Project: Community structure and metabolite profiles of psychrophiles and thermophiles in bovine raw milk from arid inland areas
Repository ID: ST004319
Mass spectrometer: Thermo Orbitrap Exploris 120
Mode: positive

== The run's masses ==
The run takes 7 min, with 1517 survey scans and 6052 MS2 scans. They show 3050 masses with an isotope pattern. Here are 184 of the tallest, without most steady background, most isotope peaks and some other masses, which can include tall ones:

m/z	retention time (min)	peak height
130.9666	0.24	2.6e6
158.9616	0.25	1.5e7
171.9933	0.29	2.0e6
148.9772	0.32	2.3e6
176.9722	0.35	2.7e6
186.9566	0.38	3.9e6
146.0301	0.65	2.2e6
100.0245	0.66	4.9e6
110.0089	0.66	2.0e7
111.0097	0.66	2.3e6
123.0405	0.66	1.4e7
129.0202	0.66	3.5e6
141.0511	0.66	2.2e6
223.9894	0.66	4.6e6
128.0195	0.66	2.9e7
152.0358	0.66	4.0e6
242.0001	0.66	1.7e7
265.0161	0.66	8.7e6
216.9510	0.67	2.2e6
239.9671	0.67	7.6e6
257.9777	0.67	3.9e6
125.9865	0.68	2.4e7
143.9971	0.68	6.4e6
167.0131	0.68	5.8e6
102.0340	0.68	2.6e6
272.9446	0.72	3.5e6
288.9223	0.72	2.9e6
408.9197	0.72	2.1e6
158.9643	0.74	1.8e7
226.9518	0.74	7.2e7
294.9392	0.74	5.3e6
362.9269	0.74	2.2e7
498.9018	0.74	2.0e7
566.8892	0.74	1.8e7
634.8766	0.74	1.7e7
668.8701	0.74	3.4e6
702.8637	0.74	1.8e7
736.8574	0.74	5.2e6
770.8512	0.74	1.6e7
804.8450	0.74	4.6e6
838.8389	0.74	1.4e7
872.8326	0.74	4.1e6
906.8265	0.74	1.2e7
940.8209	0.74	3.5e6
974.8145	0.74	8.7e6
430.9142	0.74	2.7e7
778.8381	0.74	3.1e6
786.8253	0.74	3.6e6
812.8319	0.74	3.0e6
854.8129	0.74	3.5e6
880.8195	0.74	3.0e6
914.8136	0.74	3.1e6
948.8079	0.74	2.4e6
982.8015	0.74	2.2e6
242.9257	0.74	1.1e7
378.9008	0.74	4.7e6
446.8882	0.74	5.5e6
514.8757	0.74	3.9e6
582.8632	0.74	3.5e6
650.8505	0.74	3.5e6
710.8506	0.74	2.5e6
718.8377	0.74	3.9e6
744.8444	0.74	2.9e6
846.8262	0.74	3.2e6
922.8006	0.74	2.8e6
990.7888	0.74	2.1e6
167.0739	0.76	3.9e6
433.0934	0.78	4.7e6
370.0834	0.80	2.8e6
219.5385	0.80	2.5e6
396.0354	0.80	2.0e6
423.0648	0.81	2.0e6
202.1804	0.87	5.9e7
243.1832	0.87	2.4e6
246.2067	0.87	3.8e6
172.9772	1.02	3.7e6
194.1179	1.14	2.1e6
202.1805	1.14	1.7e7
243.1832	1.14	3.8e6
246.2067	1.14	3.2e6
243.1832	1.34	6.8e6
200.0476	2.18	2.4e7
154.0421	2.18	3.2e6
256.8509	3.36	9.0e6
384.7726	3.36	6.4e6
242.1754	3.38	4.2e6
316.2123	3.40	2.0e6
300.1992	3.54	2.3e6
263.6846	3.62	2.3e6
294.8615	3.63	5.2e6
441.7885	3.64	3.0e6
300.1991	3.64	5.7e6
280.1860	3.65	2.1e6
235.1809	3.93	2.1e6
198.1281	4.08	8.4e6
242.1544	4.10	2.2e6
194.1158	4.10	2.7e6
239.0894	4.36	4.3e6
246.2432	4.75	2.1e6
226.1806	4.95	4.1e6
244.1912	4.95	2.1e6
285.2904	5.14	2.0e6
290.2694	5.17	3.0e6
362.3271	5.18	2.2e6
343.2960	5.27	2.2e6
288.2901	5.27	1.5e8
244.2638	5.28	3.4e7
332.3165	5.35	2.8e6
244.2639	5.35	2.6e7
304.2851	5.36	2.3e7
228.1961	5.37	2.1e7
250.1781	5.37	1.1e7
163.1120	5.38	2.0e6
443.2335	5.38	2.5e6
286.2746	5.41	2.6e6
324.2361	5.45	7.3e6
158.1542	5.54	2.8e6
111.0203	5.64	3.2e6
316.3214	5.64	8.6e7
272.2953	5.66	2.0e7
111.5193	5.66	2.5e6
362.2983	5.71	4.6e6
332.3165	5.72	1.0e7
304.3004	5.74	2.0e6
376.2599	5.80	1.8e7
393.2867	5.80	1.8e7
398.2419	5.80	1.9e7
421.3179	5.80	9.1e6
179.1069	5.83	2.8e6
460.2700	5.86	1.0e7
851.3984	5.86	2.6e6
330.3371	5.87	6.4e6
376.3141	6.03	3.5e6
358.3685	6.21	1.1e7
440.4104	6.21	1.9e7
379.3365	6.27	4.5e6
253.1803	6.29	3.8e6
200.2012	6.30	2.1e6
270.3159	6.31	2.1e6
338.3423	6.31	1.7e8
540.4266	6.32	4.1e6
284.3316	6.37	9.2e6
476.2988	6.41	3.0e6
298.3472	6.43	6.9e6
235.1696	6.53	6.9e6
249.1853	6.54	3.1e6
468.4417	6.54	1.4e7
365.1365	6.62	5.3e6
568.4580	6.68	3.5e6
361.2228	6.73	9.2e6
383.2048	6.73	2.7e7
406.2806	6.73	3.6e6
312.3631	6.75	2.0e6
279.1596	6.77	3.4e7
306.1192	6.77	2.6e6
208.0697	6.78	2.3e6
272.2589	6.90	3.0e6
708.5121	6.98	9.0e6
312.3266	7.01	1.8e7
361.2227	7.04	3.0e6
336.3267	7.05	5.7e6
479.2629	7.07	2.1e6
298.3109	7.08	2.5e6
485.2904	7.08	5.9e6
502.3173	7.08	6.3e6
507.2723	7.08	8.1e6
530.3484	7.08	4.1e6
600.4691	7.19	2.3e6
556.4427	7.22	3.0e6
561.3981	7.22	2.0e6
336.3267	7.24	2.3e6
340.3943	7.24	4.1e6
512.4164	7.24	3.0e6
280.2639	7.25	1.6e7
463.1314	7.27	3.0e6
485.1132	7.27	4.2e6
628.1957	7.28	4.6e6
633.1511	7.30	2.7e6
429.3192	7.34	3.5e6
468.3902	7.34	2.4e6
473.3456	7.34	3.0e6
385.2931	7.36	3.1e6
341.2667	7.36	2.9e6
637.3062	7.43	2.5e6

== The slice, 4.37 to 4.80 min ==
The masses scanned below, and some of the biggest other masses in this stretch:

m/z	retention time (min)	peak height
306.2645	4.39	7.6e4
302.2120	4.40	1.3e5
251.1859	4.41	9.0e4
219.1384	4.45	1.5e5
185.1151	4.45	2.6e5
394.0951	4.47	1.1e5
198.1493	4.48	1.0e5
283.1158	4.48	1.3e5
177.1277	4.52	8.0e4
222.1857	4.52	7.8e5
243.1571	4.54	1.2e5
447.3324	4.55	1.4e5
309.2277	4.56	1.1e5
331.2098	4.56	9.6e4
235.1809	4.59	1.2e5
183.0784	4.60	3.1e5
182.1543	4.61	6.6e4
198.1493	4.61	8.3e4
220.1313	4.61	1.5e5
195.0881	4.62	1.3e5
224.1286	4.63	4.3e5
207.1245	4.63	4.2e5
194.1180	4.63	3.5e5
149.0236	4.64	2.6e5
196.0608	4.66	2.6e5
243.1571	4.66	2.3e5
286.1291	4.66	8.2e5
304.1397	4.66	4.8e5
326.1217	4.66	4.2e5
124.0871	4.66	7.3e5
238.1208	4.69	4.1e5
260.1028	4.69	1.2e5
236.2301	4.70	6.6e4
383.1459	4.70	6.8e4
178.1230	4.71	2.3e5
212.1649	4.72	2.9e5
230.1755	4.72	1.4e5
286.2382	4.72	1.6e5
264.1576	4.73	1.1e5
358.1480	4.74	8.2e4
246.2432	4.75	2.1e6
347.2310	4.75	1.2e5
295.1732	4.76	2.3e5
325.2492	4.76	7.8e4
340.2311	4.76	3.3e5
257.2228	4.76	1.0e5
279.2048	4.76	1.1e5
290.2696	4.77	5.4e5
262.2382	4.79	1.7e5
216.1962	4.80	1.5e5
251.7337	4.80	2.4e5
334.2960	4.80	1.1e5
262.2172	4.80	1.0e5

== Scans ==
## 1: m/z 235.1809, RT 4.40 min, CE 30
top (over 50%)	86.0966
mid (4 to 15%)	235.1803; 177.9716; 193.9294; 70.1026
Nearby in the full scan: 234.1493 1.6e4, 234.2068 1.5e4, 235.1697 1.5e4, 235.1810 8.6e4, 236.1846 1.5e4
Ion C14H23N2O+, likely [M+H]+ of C14H22N2O; structure open.
Peaks:
- 235.1803 C14H23N2O+ (precursor)
- 86.0966 C5H12N+ (C9H11NO lost)

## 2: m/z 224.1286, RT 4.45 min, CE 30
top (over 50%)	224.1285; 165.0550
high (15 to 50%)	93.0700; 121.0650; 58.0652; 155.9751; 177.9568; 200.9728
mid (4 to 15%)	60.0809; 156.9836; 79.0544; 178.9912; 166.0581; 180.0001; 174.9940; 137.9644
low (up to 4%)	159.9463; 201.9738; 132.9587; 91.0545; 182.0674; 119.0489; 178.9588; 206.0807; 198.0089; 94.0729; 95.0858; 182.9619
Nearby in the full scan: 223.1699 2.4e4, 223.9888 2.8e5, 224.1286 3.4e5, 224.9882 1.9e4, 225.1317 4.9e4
Ion formula C12H18NO3+; adduct and structure open.
Peaks:
- 224.1285 C12H18NO3+ (precursor)
- 165.0550 C9H9O3+ (C3H9N lost)
- 121.0650 C8H9O+ (C4H9NO2 lost)
- 93.0700 C7H9+ (C5H9NO3 lost)
- 79.0544 C6H7+ (C6H11NO3 lost)
- 60.0809 C3H10N+ (C9H8O3 lost)
- 58.0652 C3H8N+ (C9H10O3 lost)

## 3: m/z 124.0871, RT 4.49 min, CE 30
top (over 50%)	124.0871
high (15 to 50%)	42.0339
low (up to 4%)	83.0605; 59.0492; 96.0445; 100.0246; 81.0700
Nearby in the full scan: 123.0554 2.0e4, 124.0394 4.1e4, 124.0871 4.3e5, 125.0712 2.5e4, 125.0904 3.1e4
Ion C6H10N3+, likely [M+H]+ of C6H9N3; structure open.
Possible structures for C6H9N3 [M+H]+ (probability):
- 2,4,6-trimethyl-1,3,5-triazine, Cc1nc(C)nc(C)n1 (0.43)
- 3,3'-Iminobispropanenitrile, N#CCCNCCC#N (0.10)
- 2,5-dimethylpyrimidin-4-amine, Cc1ncc(C)c(N)n1 (0.03)
- other (0.44)
Peaks:
- 124.0871 C6H10N3+ (precursor)
- 83.0605 C4H7N2+ (C2H3N lost)
- 42.0339 C2H4N+ (C4H6N2 lost)

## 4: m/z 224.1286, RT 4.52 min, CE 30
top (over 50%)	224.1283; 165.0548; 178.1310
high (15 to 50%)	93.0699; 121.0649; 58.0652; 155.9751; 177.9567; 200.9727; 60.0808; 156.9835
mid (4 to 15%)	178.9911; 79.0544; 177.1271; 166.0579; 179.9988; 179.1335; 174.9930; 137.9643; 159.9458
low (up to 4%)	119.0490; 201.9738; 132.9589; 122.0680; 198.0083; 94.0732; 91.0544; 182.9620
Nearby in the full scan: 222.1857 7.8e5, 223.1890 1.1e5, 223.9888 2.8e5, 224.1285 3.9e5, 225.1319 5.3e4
Ion formula C12H18NO3+; adduct and structure open.
Peaks:
- 224.1283 C12H18NO3+ (precursor)
- 165.0548 C9H9O3+ (C3H9N lost)
- 121.0649 C8H9O+ (C4H9NO2 lost)
- 119.0490 C8H7O+ (C4H11NO2 lost)
- 93.0699 C7H9+ (C5H9NO3 lost)
- 79.0544 C6H7+ (C6H11NO3 lost)
- 60.0808 C3H10N+ (C9H8O3 lost)
- 58.0652 C3H8N+ (C9H10O3 lost)

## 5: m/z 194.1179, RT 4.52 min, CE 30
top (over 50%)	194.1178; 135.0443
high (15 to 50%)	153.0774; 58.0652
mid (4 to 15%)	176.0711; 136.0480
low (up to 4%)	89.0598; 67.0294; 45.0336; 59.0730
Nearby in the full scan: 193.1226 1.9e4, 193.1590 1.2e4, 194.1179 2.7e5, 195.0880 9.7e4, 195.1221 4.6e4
Ion formula C11H16NO2+; adduct and structure open.
Possible structures for C11H15NO2 [M+H]+ (probability):
- 1,3-Benzodioxolylbutanamine, CCC(N)Cc1ccc2c(c1)OCO2 (0.20)
- other (0.80)
Peaks:
- 194.1178 C11H16NO2+ (precursor)
- 135.0443 C8H7O2+ (C3H9N lost)
- 58.0652 C3H8N+ (C8H8O2 lost)
- 45.0336 C2H5O+ (C9H11NO lost)

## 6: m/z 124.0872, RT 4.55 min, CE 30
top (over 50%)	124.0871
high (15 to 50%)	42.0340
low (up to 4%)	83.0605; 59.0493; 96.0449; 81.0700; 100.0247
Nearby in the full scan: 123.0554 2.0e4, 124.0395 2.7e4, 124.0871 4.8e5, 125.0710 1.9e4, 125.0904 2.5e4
Ion formula C6H10N3+; adduct and structure open.
Peaks:
- 124.0871 C6H10N3+ (precursor)
- 83.0605 C4H7N2+ (C2H3N lost)
- 42.0340 C2H4N+ (C4H6N2 lost)

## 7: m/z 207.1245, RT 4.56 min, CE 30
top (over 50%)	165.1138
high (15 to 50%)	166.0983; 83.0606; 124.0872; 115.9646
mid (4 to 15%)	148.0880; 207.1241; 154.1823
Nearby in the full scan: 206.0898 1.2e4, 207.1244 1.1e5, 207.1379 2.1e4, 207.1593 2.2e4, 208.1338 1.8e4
Ion formula C10H15N4O+; adduct and structure open.
Peaks:
- 207.1241 C10H15N4O+ (precursor)
- 166.0983 C8H12N3O+ (C2H3N lost)
- 165.1138 C8H13N4+ (C2H2O lost)
- 148.0880 C8H10N3+ (C2H5NO lost)
- 124.0872 C6H10N3+ (C4H5NO lost)
- 83.0606 C4H7N2+ (C6H8N2O lost)

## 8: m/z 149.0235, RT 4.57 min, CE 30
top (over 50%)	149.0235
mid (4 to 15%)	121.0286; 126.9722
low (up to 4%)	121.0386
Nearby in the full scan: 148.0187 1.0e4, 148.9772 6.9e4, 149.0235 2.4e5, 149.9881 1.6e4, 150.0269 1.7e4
Ion formula C8H5O3+; adduct and structure open.
Peaks:
- 149.0235 C8H5O3+ (precursor)
- 121.0286 C7H5O2+ (CO lost)

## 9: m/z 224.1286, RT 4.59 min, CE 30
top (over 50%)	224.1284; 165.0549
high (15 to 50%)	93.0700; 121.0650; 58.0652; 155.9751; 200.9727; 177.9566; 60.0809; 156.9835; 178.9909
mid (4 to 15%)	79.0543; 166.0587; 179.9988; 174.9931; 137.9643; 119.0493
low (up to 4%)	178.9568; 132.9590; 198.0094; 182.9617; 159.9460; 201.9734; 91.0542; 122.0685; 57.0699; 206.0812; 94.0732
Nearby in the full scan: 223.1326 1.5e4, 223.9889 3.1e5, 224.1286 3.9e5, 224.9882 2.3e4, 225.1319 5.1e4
Ion formula C12H18NO3+; adduct and structure open.
Peaks:
- 224.1284 C12H18NO3+ (precursor)
- 165.0549 C9H9O3+ (C3H9N lost)
- 121.0650 C8H9O+ (C4H9NO2 lost)
- 119.0493 C8H7O+ (C4H11NO2 lost)
- 93.0700 C7H9+ (C5H9NO3 lost)
- 79.0543 C6H7+ (C6H11NO3 lost)
- 60.0809 C3H10N+ (C9H8O3 lost)
- 58.0652 C3H8N+ (C9H10O3 lost)

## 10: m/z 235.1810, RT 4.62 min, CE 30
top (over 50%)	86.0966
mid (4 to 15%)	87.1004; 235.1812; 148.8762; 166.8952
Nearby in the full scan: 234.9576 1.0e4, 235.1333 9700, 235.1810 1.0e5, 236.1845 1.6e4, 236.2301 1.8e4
Ion C14H23N2O+, likely [M+H]+ of C14H22N2O; structure open.
Peaks:
- 235.1812 C14H23N2O+ (precursor)
- 86.0966 C5H12N+ (C9H11NO lost)

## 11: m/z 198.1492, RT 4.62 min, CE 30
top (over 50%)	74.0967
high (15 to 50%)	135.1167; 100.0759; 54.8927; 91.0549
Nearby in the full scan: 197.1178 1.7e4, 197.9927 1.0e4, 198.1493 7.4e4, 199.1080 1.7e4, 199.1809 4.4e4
Ion formula C11H20NO2+; adduct and structure open.
Peaks:
- 135.1167 C10H15+ (CH5NO2 lost)
- 100.0759 C5H10NO+ (C6H10O lost)
- 91.0549 C7H7+
- 74.0967 C4H12N+ (C7H8O2 lost)

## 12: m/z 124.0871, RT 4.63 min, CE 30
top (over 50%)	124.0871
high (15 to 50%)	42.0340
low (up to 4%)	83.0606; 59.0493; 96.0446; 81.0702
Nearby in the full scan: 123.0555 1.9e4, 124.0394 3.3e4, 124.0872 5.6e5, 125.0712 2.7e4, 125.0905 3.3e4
Ion formula C6H10N3+; adduct and structure open.
Peaks:
- 124.0871 C6H10N3+ (precursor)
- 83.0606 C4H7N2+ (C2H3N lost)
- 42.0340 C2H4N+ (C4H6N2 lost)

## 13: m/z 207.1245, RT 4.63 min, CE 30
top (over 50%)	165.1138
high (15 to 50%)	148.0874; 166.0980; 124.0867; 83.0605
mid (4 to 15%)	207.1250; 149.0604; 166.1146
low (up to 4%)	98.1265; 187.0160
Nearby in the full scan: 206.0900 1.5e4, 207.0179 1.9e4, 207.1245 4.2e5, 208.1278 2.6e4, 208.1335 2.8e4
Ion C10H15N4O+, likely [M+H]+ of C10H14N4O; structure open.
Peaks:
- 207.1250 C10H15N4O+ (precursor)
- 166.0980 C8H12N3O+ (C2H3N lost)
- 165.1138 C8H13N4+ (C2H2O lost)
- 148.0874 C8H10N3+ (C2H5NO lost)
- 124.0867 C6H10N3+ (C4H5NO lost)
- 83.0605 C4H7N2+ (C6H8N2O lost)

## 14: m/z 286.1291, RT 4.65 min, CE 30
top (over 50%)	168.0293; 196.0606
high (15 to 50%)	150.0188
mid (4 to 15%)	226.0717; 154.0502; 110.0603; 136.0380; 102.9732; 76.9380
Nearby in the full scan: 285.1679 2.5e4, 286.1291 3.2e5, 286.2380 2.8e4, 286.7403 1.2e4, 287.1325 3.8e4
Ion C13H20NO6+, likely [M+H]+ of C13H19NO6; structure open.
Peaks:
- 226.0717 C10H12NO5+ (C3H8O lost)
- 196.0606 C9H10NO4+ (C4H10O2 lost)
- 168.0293 C7H6NO4+ (C6H14O2 lost)
- 154.0502 C7H8NO3+ (C6H12O3 lost)
- 150.0188 C7H4NO3+
- 110.0603 C6H8NO+ (C7H12O5 lost)

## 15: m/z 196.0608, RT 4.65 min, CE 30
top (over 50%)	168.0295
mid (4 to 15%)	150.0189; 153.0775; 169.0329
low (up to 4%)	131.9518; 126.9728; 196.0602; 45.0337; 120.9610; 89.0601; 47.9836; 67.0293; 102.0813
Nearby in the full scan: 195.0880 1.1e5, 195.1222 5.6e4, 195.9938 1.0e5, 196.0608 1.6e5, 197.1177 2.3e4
Elutes with scan 14, whose fragments include this mass, so it may be a piece broken off in the ion source. Without that clue: Ion C9H10NO4+, likely [M+H]+ of C9H9NO4; structure open.
Possible structures for C9H9NO4 [M+H]+ (probability):
- ethyl 3-nitrobenzoate, CCOC(=O)c1cccc([N+](=O)[O-])c1 (0.08)
- ethyl 4-nitrobenzoate, CCOC(=O)c1ccc([N+](=O)[O-])cc1 (0.05)
- other (0.87)
Peaks:
- 196.0602 C9H10NO4+ (precursor)
- 168.0295 C7H6NO4+ (C2H4 lost)
- 150.0189 C7H4NO3+ (C2H6O lost)

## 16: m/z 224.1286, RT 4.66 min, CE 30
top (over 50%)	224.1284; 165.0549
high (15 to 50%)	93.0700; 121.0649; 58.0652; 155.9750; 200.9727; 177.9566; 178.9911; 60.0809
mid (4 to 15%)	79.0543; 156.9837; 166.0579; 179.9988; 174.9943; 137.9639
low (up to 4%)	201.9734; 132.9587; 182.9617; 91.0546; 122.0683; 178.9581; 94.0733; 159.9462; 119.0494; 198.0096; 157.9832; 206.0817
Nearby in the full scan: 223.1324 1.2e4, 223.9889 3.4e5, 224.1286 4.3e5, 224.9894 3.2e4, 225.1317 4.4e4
Ion formula C12H18NO3+; adduct and structure open.
Peaks:
- 224.1284 C12H18NO3+ (precursor)
- 165.0549 C9H9O3+ (C3H9N lost)
- 121.0649 C8H9O+ (C4H9NO2 lost)
- 93.0700 C7H9+ (C5H9NO3 lost)
- 79.0543 C6H7+ (C6H11NO3 lost)
- 60.0809 C3H10N+ (C9H8O3 lost)
- 58.0652 C3H8N+ (C9H10O3 lost)

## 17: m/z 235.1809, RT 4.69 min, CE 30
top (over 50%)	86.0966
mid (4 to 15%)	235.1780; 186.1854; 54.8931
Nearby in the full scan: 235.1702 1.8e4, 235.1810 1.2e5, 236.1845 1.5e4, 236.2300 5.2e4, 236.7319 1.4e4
Ion C14H23N2O+, likely [M+H]+ of C14H22N2O; structure open.
Peaks:
- 86.0966 C5H12N+ (C9H11NO lost)

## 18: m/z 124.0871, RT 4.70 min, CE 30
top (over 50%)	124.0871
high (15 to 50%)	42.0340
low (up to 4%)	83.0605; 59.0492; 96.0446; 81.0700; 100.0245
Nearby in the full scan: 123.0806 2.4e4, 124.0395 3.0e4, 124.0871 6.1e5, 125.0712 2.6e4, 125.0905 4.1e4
Ion C6H10N3+, likely [M+H]+ of C6H9N3; structure open.
Possible structures for C6H9N3 [M+H]+ (probability):
- 2,4,6-trimethyl-1,3,5-triazine, Cc1nc(C)nc(C)n1 (0.26)
- 3,3'-Iminobispropanenitrile, N#CCCNCCC#N (0.10)
- 2,5-dimethylpyrimidin-4-amine, Cc1ncc(C)c(N)n1 (0.03)
- other (0.61)
Peaks:
- 124.0871 C6H10N3+ (precursor)
- 83.0605 C4H7N2+ (C2H3N lost)
- 42.0340 C2H4N+ (C4H6N2 lost)

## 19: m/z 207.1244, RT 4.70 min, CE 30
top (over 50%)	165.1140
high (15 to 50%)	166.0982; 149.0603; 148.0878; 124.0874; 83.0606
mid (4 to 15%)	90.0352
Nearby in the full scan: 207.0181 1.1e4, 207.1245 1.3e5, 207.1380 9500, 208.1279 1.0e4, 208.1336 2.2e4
Ion formula C10H15N4O+; adduct and structure open.
Peaks:
- 166.0982 C8H12N3O+ (C2H3N lost)
- 165.1140 C8H13N4+ (C2H2O lost)
- 148.0878 C8H10N3+ (C2H5NO lost)
- 124.0874 C6H10N3+ (C4H5NO lost)
- 83.0606 C4H7N2+ (C6H8N2O lost)

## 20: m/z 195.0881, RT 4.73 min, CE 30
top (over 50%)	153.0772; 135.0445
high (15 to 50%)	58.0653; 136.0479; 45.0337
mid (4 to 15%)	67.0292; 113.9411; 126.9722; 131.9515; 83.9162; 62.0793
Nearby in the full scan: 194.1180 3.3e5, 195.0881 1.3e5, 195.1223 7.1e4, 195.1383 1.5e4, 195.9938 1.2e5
Ion formula C8H11N4O2+; adduct and structure open.
Peaks:
- 153.0772 C6H9N4O+ (C2H2O lost)
- 67.0292 C3H3N2+ (C5H8N2O2 lost)
- 58.0653 C3H8N+ (C5H3N3O2 lost)
- 45.0337 C2H5O+ (C6H6N4O lost)

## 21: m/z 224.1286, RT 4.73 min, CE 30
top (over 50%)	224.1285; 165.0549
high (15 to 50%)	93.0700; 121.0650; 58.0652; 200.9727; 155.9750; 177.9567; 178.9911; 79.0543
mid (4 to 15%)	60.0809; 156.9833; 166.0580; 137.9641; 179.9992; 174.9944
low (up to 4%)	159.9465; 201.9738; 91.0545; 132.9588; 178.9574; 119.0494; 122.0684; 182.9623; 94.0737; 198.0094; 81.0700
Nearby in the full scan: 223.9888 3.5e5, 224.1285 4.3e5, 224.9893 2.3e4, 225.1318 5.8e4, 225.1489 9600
Ion formula C12H18NO3+; adduct and structure open.
Peaks:
- 224.1285 C12H18NO3+ (precursor)
- 165.0549 C9H9O3+ (C3H9N lost)
- 121.0650 C8H9O+ (C4H9NO2 lost)
- 93.0700 C7H9+ (C5H9NO3 lost)
- 79.0543 C6H7+ (C6H11NO3 lost)
- 60.0809 C3H10N+ (C9H8O3 lost)
- 58.0652 C3H8N+ (C9H10O3 lost)

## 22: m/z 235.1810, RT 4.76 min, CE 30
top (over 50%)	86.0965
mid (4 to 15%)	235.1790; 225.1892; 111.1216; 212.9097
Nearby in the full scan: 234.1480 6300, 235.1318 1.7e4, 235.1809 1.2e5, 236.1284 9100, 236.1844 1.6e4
Ion C14H23N2O+, likely [M+H]+ of C14H22N2O; structure open.
Peaks:
- 235.1790 C14H23N2O+ (precursor)
- 86.0965 C5H12N+ (C9H11NO lost)

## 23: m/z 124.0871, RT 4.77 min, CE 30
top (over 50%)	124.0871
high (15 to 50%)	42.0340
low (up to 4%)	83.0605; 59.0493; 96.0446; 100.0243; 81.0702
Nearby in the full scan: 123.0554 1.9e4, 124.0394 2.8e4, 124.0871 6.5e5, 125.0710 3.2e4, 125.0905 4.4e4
Ion formula C6H10N3+; adduct and structure open.
Peaks:
- 124.0871 C6H10N3+ (precursor)
- 83.0605 C4H7N2+ (C2H3N lost)
- 42.0340 C2H4N+ (C4H6N2 lost)

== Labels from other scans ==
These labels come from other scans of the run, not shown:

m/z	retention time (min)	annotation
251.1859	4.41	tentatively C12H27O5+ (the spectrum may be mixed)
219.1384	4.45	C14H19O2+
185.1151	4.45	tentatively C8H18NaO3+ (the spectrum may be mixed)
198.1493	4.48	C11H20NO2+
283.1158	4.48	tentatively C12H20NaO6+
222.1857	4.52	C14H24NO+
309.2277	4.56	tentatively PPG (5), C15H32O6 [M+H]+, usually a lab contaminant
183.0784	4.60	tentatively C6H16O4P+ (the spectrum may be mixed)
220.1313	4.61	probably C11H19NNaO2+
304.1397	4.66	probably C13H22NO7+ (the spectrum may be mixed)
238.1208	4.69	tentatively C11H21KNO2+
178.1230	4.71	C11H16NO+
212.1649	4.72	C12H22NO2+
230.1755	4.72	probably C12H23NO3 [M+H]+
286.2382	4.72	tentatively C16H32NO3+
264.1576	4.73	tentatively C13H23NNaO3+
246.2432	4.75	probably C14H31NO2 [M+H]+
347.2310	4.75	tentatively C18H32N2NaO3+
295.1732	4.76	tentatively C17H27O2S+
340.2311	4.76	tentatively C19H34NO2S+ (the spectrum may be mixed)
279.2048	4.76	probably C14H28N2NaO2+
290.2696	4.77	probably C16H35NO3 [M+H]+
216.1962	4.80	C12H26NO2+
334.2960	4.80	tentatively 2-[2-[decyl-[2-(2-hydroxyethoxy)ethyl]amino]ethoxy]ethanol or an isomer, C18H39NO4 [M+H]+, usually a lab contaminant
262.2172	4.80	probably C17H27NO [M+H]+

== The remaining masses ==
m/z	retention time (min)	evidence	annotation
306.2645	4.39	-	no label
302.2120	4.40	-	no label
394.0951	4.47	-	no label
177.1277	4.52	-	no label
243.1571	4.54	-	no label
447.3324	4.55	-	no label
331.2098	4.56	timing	probably [M+Na]+ of the molecule that gives 309.2277 (tentatively PPG (5)), usually a lab contaminant
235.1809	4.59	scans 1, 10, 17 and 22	probably C14H22N2O [M+H]+
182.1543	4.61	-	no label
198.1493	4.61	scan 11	C11H20NO2+
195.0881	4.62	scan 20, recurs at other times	C8H11N4O2+ (perhaps background, or a peak's tail)
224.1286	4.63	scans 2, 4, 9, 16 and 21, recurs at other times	C12H18NO3+ (perhaps background, or a peak's tail)
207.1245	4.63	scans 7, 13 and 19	probably C10H14N4O [M+H]+
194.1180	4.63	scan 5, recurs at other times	C11H16NO2+ (perhaps background, or a peak's tail)
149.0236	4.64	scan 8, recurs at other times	C8H5O3+ (perhaps background, or a peak's tail)
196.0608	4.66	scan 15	probably C9H9NO4 [M+H]+
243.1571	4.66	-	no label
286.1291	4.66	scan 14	probably C13H19NO6 [M+H]+
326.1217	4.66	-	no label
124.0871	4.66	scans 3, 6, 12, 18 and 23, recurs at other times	probably C6H9N3 [M+H]+ (perhaps background, or a peak's tail)
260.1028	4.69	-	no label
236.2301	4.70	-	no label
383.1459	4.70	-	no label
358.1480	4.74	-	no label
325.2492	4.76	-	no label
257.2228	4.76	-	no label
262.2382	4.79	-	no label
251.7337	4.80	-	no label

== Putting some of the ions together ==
- At 4.56 min, 2 masses probably come from one molecule, tentatively PPG (5) (C15H32O6), usually a lab contaminant: 309.2277 [M+H]+ and 331.2098 [M+Na]+.